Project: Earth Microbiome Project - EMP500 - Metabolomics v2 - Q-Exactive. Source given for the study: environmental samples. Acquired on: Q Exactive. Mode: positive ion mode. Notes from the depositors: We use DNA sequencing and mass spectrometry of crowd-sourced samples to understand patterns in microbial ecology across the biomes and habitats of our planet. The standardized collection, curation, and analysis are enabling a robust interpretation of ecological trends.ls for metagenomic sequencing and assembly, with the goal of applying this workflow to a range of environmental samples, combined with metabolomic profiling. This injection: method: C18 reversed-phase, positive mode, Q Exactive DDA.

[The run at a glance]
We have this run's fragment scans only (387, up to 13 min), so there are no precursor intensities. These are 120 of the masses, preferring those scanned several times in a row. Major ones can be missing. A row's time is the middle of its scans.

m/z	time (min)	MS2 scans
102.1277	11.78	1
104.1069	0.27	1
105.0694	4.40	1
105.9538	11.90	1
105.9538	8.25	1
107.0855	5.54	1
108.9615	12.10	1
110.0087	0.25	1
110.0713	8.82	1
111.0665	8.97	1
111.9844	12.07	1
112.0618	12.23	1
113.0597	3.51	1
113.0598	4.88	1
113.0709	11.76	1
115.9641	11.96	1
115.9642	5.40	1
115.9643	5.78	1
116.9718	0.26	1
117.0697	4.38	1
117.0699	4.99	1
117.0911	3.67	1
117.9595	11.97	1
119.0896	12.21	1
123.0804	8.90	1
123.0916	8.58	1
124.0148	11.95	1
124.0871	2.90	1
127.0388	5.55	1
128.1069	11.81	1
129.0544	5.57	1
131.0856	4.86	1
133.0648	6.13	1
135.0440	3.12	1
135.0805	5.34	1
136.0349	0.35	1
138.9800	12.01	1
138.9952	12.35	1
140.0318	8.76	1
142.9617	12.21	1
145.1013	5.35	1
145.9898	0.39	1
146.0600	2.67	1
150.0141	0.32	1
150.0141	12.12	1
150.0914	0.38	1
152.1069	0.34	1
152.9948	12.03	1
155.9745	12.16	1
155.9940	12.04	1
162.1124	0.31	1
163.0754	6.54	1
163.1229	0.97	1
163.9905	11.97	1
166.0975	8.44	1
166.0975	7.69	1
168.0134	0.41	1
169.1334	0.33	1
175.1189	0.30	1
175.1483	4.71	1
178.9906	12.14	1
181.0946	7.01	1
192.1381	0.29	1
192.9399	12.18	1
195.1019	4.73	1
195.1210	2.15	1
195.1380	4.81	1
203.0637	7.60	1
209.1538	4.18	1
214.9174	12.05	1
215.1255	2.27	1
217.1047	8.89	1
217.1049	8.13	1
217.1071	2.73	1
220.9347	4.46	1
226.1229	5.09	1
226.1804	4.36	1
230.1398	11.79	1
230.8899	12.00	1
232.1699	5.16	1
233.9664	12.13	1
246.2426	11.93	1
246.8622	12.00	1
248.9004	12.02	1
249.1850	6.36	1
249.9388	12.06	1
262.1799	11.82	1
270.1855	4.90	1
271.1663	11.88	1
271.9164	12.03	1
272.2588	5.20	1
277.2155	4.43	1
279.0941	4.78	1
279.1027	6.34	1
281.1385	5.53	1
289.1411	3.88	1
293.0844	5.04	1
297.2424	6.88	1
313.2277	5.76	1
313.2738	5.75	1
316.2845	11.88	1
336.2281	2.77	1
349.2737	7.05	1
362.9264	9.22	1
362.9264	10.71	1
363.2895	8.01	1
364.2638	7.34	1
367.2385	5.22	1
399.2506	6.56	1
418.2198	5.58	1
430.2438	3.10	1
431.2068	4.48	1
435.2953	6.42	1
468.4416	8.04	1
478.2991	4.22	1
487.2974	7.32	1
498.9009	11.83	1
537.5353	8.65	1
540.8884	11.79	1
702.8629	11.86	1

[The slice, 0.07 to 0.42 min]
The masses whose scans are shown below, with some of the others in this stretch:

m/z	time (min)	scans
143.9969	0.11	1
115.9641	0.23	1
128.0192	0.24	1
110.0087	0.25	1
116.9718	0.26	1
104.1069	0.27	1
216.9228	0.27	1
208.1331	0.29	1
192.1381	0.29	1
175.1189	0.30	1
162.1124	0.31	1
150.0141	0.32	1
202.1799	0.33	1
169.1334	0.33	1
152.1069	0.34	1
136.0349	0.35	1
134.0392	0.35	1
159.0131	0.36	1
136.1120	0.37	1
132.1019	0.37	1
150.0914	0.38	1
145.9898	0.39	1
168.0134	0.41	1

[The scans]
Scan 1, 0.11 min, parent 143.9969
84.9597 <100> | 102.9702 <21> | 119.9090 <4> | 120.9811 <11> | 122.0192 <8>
Likely inorganic or metal-containing ion.

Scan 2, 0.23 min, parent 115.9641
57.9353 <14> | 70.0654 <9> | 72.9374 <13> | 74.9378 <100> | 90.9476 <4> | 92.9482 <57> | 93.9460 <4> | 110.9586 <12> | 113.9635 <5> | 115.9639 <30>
Reads as nickel adduct ion (NiC2H4NO+).

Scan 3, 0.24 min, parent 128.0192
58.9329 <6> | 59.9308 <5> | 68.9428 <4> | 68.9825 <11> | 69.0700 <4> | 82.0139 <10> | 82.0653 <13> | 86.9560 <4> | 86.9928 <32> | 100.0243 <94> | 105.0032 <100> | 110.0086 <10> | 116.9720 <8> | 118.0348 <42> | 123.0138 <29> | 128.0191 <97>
Reads as magnesium adduct ion (MgC3H6NO3+).

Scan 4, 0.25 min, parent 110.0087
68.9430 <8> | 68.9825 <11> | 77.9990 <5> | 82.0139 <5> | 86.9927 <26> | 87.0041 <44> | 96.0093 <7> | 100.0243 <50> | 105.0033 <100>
Reads as magnesium adduct ion (MgC3H4NO2+).

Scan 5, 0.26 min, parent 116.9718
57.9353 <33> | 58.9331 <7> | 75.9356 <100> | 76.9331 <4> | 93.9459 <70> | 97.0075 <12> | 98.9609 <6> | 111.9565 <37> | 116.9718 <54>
Likely inorganic or metal-containing ion.

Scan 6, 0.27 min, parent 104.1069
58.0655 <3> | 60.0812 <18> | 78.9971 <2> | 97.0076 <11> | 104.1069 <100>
[M]+ of C5H14NO; probably Choline, C[N+](C)(C)CCO or a near isomer.
Structure candidates for C5H14NO [M]+, most likely first: Choline, C[N+](C)(C)CCO 47%; something else 53%
Assigned peaks: 58.0655 C3H8N+ (loss of C2H6O); 60.0812 C3H10N+ (loss of C2H4O); 104.1069 C5H14NO+ (precursor)

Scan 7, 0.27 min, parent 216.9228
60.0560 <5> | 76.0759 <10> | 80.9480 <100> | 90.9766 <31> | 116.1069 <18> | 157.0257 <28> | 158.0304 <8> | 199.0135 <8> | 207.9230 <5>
Reads as salt cluster ion (C2H2O4ClNa4+).

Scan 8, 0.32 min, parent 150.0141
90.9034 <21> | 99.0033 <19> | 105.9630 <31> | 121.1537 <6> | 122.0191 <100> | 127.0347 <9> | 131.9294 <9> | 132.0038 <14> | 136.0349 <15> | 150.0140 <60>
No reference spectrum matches. Formula: undetermined. Mass differences fit H2O to 132.0038, CO to 122.0191.

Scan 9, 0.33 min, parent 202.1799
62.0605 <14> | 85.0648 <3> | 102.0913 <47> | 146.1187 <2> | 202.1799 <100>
Likely 4-Hydroxy-1-(2-hydroxyethyl)-2,2,6,6-tetramethylpiperidine, CC1(C)CC(O)CC(C)(C)N1CCO (C11H23NO2, [M+H]+).
Structure candidates for C11H23NO2 [M+H]+, most likely first: 4-Hydroxy-1-(2-hydroxyethyl)-2,2,6,6-tetramethylpiperidine, CC1(C)CC(O)CC(C)(C)N1CCO 78%; 1-(2-hydroxyethyl)-2,2,5,6-tetramethylpiperidin-4-ol, CC1C(O)CC(C)(C)N(CCO)C1C 4%; 1-(2-hydroxyethyl)-2,2,5,5-tetramethylpiperidin-4-ol, CC1(C)CN(CCO)C(C)(C)CC1O 4%; something else 14%
Assigned peaks: 62.0605 C2H8NO+; 85.0648 C5H9O+; 102.0913 C5H12NO+; 202.1799 C11H24NO2+ (precursor)

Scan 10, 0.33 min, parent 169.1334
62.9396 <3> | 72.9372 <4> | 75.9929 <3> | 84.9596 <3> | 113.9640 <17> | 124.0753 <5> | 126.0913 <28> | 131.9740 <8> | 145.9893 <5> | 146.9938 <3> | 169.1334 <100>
C9H17N2O+; most likely C9H16N2O as [M+H]+. No structure assigned.

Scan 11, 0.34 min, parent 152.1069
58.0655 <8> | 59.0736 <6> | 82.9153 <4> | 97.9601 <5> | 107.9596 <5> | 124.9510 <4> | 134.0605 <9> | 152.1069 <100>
C9H14NO+; most likely C9H13NO as [M+H]+. No structure assigned.

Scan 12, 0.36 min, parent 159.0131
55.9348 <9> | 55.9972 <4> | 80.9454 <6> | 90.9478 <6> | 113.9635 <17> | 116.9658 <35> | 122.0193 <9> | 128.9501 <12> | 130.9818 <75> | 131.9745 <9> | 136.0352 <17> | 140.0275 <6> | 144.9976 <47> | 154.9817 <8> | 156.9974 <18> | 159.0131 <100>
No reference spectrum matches. Formula: undetermined. Mass differences fit C2H4 to 130.9818, C3H6 to 116.9658.

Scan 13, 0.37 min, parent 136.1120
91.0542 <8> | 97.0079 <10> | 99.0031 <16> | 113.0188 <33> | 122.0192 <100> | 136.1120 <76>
Composition C9H14N+; not identified further. Some main peaks are unassigned, so the spectrum may be mixed.

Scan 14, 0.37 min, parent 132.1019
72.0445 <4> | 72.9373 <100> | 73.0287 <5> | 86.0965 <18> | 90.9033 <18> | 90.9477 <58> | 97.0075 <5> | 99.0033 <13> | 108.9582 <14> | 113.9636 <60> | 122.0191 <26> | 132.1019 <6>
Composition C6H14NO2+; not identified further. Some main peaks are unassigned, so the spectrum may be mixed.

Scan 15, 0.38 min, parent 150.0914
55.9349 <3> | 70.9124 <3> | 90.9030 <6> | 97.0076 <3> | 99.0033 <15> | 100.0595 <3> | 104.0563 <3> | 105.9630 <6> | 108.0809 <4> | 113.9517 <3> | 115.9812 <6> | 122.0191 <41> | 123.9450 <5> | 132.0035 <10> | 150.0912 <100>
Best ion formula, uncertain: C9H12NO+.

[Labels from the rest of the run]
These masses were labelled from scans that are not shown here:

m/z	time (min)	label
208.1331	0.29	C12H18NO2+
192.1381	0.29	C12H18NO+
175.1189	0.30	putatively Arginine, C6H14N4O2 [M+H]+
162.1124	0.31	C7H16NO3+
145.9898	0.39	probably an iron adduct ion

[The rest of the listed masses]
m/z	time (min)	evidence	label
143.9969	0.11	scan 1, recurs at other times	probably an inorganic or metal-containing ion (perhaps background, or a peak's tail)
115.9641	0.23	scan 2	probably a nickel adduct ion
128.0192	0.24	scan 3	probably a magnesium adduct ion
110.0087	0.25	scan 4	probably a magnesium adduct ion
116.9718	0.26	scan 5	probably an inorganic or metal-containing ion
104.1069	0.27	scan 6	likely Choline or an isomer, C5H14NO [M]+
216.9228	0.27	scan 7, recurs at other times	probably a salt cluster ion (perhaps background, or a peak's tail)
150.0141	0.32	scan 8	unlabelled
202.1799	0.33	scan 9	likely 4-Hydroxy-1-(2-hydroxyethyl)-2,2,6,6-tetramethylpiperidine, C11H23NO2 [M+H]+, usually a lab contaminant
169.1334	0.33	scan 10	probably C9H16N2O [M+H]+
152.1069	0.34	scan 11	probably C9H13NO [M+H]+
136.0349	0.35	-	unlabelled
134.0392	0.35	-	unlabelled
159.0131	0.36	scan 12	unlabelled
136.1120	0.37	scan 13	probably C9H14N+ (the spectrum may be mixed)
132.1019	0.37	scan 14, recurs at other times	probably C6H14NO2+ (the spectrum may be mixed) (perhaps background, or a peak's tail)
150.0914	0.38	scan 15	tentatively C9H12NO+
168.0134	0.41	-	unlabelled